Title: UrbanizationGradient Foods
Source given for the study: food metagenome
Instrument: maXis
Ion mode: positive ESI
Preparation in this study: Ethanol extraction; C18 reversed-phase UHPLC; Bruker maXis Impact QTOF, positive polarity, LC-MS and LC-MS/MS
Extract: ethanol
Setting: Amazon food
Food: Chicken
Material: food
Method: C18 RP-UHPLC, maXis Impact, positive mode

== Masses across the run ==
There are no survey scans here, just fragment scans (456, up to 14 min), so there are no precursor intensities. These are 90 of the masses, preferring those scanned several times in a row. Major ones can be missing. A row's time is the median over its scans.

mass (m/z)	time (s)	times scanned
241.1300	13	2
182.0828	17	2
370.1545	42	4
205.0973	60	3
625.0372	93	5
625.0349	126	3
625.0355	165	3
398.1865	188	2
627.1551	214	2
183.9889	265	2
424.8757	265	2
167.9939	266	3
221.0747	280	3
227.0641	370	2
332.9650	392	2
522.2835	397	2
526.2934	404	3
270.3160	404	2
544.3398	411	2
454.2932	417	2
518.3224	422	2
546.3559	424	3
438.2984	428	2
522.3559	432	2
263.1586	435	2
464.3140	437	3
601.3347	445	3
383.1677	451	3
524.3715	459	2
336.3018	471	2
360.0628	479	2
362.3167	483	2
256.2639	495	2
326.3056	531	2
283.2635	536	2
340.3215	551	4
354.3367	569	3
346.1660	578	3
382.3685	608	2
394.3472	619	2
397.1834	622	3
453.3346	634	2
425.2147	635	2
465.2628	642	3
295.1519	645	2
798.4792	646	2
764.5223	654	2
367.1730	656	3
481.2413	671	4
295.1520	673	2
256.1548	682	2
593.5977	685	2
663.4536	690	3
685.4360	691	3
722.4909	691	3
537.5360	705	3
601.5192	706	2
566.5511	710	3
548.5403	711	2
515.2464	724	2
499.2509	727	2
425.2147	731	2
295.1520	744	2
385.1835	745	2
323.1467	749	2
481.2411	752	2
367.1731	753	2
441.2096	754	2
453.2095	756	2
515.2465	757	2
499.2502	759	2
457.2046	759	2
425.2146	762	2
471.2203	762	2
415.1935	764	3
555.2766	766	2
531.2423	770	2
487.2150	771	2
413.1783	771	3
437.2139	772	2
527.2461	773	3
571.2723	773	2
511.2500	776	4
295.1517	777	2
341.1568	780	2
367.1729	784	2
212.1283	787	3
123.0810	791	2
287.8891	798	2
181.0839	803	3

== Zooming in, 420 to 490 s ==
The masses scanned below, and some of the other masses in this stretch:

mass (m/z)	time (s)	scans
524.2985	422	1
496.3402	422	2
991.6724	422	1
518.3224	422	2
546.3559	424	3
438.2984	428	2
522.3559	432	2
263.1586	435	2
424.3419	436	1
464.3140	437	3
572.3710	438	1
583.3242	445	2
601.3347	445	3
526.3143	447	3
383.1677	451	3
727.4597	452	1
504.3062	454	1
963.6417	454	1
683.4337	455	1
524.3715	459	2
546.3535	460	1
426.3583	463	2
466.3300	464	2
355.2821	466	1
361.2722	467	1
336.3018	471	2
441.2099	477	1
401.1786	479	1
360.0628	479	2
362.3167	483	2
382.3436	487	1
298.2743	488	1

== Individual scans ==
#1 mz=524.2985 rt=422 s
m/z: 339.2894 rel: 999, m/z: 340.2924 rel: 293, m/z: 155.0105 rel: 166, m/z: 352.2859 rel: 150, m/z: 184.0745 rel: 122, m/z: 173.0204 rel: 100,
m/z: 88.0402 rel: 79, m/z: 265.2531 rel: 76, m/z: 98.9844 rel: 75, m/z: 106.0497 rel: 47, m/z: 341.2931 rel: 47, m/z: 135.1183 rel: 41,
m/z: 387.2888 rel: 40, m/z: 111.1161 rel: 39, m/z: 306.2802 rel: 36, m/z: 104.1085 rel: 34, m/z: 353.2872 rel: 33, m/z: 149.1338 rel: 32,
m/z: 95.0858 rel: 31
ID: C24H46NO9P, [M+H]+: LPS 18:1 or an isomer (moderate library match).
Assigned peaks: 352.2859 C21H38NO3+ | 339.2894 C21H39O3+ | 265.2531 C18H33O+ | 155.0105 C3H8O5P+ | 106.0497 C3H8NO3+ | 98.9844 H4O4P+ | 88.0402 C3H6NO2+

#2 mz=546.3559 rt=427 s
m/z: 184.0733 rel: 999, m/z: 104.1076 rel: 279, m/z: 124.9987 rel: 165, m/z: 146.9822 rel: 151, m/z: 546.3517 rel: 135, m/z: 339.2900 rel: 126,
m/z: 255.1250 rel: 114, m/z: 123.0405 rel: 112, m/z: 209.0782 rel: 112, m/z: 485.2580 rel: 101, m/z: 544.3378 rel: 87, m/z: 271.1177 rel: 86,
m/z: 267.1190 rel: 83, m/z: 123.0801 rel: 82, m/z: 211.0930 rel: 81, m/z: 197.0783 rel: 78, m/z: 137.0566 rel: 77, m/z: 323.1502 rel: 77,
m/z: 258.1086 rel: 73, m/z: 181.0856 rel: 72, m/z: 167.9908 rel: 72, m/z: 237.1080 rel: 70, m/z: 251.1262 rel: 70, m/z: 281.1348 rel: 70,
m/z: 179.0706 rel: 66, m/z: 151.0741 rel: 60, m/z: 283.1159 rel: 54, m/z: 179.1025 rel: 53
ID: Tentatively the lipid LPC 20:3 (C28H52NO7P, [M+H]+). (p = 0.59).
Assigned peaks: 546.3517 C28H53NO7P+ precursor | 339.2900 C21H39O3+ | 184.0733 C5H15NO4P+ | 181.0856 C10H13O3+ | 104.1076 C5H14NO+

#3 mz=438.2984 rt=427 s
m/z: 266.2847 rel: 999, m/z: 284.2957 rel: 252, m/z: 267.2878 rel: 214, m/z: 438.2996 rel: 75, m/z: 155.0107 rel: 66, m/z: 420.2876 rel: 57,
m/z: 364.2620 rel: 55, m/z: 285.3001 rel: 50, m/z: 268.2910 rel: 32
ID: [M+H]+ of LPE O-16:1, C21H44NO6P; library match, given at the level the spectrum supports.
Assigned peaks: 438.2996 C21H45NO6P+ precursor | 420.2876 C21H43NO5P+ (loss of H2O) | 364.2620 C18H39NO4P+ (loss of C3H6O2) | 284.2957 C18H38NO+ | 266.2847 C18H36N+ | 155.0107 C3H8O5P+

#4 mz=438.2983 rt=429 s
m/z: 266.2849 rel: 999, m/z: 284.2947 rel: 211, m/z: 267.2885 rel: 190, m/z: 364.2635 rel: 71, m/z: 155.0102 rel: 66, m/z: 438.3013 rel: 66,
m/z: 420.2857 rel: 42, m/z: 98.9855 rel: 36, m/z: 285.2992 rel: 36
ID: LPE O-16:1, C21H44NO6P, [M+H]+ (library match). (ether lysophosphatidylethanolamine).
Assigned peaks: 438.3013 C21H45NO6P+ precursor | 284.2947 C18H38NO+ | 266.2849 C18H36N+ | 155.0102 C3H8O5P+

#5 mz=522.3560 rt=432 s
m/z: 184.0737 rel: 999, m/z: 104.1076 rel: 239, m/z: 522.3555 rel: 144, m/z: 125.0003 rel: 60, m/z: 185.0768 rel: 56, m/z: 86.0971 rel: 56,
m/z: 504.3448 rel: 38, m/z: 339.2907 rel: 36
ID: Level 3: LPC 18:1 | C26H52NO7P | [M+H]+.
Assigned peaks: 522.3555 C26H53NO7P+ precursor | 184.0737 C5H15NO4P+ | 125.0003 C2H6O4P+ | 104.1076 C5H14NO+ | 86.0971 C5H12N+

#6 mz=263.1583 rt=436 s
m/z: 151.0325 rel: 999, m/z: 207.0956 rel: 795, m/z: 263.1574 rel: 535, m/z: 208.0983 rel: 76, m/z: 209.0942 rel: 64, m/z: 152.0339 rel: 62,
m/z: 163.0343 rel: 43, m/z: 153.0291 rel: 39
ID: Tentatively N,N-dibutyl-1,3-benzothiazol-2-amine, CCCCN(CCCC)c1nc2ccccc2s1 (C15H22N2S, [M+H]+). (p = 0.52). Likely class: Benzothiazoles.
Assigned peaks: 263.1574 C15H23N2S+ precursor | 207.0956 C11H15N2S+ (loss of C4H8) | 151.0325 C7H7N2S+
Chance of each structure for C15H22N2S [M+H]+: N,N-dibutyl-1,3-benzothiazol-2-amine, CCCCN(CCCC)c1nc2ccccc2s1 0.52 | N,N-bis(2-methylpropyl)-1,3-benzothiazol-2-amine, CC(C)CN(CC(C)C)c1nc2ccccc2s1 0.04 | none of these 0.44

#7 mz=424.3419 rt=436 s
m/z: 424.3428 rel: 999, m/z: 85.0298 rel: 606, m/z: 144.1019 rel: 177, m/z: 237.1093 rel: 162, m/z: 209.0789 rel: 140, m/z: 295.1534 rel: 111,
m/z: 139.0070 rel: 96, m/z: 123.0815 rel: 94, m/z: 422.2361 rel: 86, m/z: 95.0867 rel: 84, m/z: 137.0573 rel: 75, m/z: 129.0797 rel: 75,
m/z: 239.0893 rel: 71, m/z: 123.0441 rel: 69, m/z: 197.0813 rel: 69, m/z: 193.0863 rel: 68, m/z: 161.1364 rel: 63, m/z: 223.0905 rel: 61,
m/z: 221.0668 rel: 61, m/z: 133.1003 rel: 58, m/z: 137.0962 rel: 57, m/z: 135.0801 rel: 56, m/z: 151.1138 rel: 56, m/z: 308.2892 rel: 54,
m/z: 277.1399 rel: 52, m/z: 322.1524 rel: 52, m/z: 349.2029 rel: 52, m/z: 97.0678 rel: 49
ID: Ion formula probably C25H46NO4+.

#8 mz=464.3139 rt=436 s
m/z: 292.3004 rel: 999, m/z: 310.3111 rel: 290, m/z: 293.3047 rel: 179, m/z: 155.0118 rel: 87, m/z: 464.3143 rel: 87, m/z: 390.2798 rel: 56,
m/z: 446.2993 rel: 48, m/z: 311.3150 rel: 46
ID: Ion C23H47NO6P+, likely [M+H]+ of C23H46NO6P; structure open. (p = 0.99).
Assigned peaks: 464.3143 C23H47NO6P+ precursor | 390.2798 C20H41NO4P+ (loss of C3H6O2) | 310.3111 C20H40NO+ | 292.3004 C20H38N+ | 155.0118 C3H8O5P+
Chance of each structure for C23H46NO6P [M+H]+: CCCCCC=CCC=CCCCCCCCCNCCOP(=O)(O)OCC(O)CO (in silico) 0.14 | none of these 0.86

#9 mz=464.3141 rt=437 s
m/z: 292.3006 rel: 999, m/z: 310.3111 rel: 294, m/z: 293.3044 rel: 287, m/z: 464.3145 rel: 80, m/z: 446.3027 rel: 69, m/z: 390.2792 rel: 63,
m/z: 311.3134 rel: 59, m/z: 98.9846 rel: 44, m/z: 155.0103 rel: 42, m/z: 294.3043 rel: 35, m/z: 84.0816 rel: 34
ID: Lipid LPE O-18:2 (C23H46NO6P, [M+H]+), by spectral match. Compound class: ether lysophosphatidylethanolamine.
Assigned peaks: 464.3145 C23H47NO6P+ precursor | 446.3027 C23H45NO5P+ (loss of H2O) | 390.2792 C20H41NO4P+ (loss of C3H6O2) | 310.3111 C20H40NO+ | 292.3006 C20H38N+ | 155.0103 C3H8O5P+

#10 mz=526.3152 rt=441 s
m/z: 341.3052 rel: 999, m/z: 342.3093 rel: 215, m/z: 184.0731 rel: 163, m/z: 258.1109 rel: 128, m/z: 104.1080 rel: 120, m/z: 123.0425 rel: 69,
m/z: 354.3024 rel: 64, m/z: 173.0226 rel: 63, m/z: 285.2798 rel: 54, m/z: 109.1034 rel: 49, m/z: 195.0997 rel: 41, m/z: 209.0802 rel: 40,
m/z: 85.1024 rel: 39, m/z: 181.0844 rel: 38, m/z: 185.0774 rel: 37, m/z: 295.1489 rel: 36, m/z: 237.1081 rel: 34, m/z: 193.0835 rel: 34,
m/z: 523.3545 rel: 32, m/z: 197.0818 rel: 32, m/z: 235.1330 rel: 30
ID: Probably LPS 18:0, C24H48NO9P, as [M+H]+. This scan alone may not settle the call. (p = 0.71).
Assigned peaks: 354.3024 C21H40NO3+ | 341.3052 C21H41O3+ | 285.2798 C18H37O2+ | 258.1109 C8H21NO6P+ | 184.0731 C5H15NO4P+ | 104.1080 C5H14NO+

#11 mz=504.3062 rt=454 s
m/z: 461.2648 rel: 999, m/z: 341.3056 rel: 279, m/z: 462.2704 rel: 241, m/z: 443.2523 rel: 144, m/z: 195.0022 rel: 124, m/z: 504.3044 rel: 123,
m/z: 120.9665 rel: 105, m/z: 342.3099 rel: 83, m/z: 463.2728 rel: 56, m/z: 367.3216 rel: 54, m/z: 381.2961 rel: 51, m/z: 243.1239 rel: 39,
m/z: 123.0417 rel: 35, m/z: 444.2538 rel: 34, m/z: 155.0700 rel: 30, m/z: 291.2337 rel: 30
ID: Ion C23H48NNaO7P+, likely [M+Na]+ of C23H48NO7P; structure open. (p = 0.91). Likely class: Glycerophospholipids. This scan alone may not settle the call.
Assigned peaks: 504.3044 C23H48NNaO7P+ precursor | 461.2648 C21H43NaO7P+ (loss of C2H5N) | 341.3056 C21H41O3+

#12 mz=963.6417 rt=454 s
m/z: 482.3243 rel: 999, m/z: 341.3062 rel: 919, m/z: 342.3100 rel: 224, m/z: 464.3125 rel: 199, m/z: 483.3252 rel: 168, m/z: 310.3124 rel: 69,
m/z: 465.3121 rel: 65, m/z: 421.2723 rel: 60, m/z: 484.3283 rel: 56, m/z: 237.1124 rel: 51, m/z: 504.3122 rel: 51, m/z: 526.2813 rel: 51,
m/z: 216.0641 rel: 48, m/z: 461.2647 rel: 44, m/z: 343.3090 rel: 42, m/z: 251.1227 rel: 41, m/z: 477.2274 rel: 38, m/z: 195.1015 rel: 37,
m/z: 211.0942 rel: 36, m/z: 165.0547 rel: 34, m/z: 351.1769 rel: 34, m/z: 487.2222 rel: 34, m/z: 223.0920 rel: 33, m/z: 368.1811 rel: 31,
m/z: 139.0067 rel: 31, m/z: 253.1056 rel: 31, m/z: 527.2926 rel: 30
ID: Elutes with scan 11, and together they fit one molecule, C23H48NO7P, as [M+Na]+ there and [2M+H]+ here. So this ion is probably C46H97N2O14P2+.
Assigned peaks: 482.3243 C23H49NO7P+ | 341.3062 C21H41O3+ | 310.3124 C20H40NO+ | 216.0641 C5H15NO6P+

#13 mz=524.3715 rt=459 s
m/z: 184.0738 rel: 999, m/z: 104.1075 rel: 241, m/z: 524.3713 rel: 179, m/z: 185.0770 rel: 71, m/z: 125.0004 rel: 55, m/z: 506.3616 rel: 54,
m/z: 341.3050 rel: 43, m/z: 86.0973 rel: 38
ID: lysophosphatidylcholine; LPC 18:0; C26H54NO7P; [M+H]+. Branching and the place of the chain on the backbone are not determined.
Assigned peaks: 524.3713 C26H55NO7P+ precursor | 506.3616 C26H53NO6P+ (loss of H2O) | 341.3050 C21H41O3+ | 184.0738 C5H15NO4P+ | 125.0004 C2H6O4P+ | 104.1075 C5H14NO+

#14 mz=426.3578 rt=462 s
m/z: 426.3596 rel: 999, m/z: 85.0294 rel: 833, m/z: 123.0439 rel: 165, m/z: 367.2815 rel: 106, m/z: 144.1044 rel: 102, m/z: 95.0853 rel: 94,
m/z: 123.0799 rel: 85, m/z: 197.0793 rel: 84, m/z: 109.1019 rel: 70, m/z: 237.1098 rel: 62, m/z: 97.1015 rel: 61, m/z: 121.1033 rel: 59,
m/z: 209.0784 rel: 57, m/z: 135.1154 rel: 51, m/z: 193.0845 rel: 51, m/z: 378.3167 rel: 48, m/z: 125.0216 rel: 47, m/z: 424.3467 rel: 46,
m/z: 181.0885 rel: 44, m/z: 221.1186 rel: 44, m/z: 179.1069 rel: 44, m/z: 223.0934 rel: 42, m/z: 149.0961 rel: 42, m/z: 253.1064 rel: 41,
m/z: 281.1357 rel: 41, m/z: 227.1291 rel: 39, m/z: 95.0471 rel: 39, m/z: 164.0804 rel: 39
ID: The ion is C25H48NO4+. (p = 0.99). Likely class: Fatty Acyls.
Assigned peaks: 426.3596 C25H48NO4+ precursor | 227.1291 C12H19O4+ | 221.1186 C13H17O3+ | 179.1069 C11H15O2+ | 149.0961 C10H13O+ | 109.1019 C8H13+ | 97.1015 C7H13+ | 95.0853 C7H11+ | 85.0294 C4H5O2+

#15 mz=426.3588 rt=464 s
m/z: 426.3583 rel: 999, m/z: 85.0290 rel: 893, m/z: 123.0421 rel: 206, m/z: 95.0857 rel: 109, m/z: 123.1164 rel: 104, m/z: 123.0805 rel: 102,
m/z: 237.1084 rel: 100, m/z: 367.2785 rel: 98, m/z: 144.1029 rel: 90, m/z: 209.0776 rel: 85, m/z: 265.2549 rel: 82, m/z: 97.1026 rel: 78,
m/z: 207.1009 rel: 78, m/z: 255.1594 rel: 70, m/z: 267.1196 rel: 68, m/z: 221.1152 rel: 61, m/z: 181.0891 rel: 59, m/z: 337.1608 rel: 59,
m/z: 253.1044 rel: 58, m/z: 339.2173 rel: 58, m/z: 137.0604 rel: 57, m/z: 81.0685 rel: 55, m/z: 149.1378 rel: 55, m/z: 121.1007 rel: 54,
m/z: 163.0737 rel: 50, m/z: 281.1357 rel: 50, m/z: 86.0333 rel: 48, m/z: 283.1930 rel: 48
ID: The ion is C25H48NO4+. (p = 0.98). Likely class: Fatty Acyls.
Assigned peaks: 426.3583 C25H48NO4+ precursor | 255.1594 C14H23O4+ | 144.1029 C7H14NO2+ | 123.1164 C9H15+ | 121.1007 C9H13+ | 95.0857 C7H11+ | 85.0290 C4H5O2+

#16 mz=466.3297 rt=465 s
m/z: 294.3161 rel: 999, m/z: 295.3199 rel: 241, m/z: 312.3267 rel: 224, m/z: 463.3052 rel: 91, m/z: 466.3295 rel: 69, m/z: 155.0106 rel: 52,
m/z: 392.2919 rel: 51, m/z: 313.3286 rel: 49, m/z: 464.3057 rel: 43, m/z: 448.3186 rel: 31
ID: Ion C23H49NO6P+, likely [M+H]+ of C23H48NO6P; structure open. (p = 0.98). Likely class: Glycerophospholipids.
Assigned peaks: 466.3295 C23H49NO6P+ precursor | 392.2919 C20H43NO4P+ (loss of C3H6O2) | 312.3267 C20H42NO+ | 294.3161 C20H40N+ | 155.0106 C3H8O5P+
Chance of each structure for C23H48NO6P [M+H]+: CCCCCCCCC=CCCCCCCCCNCCOP(=O)(O)OCC(O)CO (in silico) 0.09 | none of these 0.91

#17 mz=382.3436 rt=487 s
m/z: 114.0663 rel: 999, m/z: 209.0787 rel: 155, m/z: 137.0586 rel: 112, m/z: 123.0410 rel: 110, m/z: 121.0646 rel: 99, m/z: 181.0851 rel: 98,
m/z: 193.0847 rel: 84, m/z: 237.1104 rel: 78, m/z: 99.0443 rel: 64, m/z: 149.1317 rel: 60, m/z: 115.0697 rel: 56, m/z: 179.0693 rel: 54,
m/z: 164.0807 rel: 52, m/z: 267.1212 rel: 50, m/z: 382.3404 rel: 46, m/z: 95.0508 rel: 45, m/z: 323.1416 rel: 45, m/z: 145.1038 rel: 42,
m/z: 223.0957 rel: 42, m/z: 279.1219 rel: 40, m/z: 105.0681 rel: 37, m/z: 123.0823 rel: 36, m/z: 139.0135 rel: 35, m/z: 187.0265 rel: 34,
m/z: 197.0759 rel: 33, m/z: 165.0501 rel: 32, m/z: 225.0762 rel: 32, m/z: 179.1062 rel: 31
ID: Small ions: 114.0663 C4H8N3O+, 99.0443 C5H7O2+. Tentative formulas, best first: C22H44N3O2+, score 0.25.

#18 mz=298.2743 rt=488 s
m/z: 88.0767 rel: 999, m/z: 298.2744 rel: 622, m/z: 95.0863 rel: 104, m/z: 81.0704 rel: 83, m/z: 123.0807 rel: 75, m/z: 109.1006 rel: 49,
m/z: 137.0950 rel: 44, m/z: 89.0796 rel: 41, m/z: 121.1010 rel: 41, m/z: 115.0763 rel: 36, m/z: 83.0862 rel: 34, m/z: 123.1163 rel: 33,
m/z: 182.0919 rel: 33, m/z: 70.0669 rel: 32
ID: Ion C18H36NO2+, likely [M+H]+ of C18H35NO2; structure open. (p = 0.83).
Assigned peaks: 298.2744 C18H36NO2+ precursor | 121.1010 C9H13+ | 109.1006 C8H13+ | 95.0863 C7H11+ | 88.0767 C4H10NO+ | 81.0704 C6H9+
Chance of each structure for C18H35NO2 [M+H]+: 1-morpholin-4-yltetradecan-1-one, CCCCCCCCCCCCCC(=O)N1CCOCC1 0.36 | none of these 0.64

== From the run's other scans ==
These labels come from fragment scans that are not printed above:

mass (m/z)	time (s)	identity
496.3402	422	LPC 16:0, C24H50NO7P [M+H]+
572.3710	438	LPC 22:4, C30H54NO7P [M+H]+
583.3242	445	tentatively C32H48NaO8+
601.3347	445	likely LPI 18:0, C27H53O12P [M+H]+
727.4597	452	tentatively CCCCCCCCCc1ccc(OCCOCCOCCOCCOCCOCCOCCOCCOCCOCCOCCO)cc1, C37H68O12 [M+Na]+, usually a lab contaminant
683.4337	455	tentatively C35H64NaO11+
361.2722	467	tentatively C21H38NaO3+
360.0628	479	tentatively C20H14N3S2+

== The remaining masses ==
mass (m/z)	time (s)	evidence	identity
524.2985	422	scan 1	tentatively LPS 18:1 or an isomer, C24H46NO9P [M+H]+
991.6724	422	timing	probably [2M+H]+ of the molecule that gives 496.3402 (LPC 16:0)
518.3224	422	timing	probably [M+Na]+ of the molecule that gives 496.3402 (LPC 16:0)
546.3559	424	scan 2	tentatively LPC 20:3, C28H52NO7P [M+H]+
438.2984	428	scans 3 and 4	putatively LPE O-16:1, C21H44NO6P [M+H]+
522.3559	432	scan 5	LPC 18:1, C26H52NO7P [M+H]+
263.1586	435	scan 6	tentatively N,N-dibutyl-1,3-benzothiazol-2-amine, C15H22N2S [M+H]+, usually a lab contaminant
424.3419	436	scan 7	tentatively C25H46NO4+
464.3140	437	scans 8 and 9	putatively LPE O-18:2, C23H46NO6P [M+H]+
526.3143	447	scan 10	likely LPS 18:0, C24H48NO9P [M+H]+
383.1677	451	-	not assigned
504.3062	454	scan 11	probably C23H48NO7P [M+Na]+
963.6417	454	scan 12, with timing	probably [2M+H]+ of the molecule that gives 504.3062 (C23H48NO7P)
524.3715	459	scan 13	LPC 18:0, C26H54NO7P [M+H]+
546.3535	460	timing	probably [M+Na]+ of the molecule that gives 524.3715 (LPC 18:0)
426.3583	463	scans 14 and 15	C25H48NO4+
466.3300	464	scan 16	probably C23H48NO6P [M+H]+
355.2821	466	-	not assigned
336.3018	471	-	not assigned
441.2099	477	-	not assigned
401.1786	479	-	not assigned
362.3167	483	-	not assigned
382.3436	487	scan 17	not assigned
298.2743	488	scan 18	probably C18H35NO2 [M+H]+

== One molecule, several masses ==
- At 422 s, 3 masses probably come from one molecule, LPC 16:0 (C24H50NO7P): 496.3402 [M+H]+, 518.3224 [M+Na]+ and 991.6724 [2M+H]+.
- At 454 s, 2 masses probably come from one molecule, C23H48NO7P: 504.3062 [M+Na]+ and 963.6417 [2M+H]+.
- At 459 s, 2 masses probably come from one molecule, LPC 18:0 (C26H54NO7P): 524.3715 [M+H]+ and 546.3535 [M+Na]+.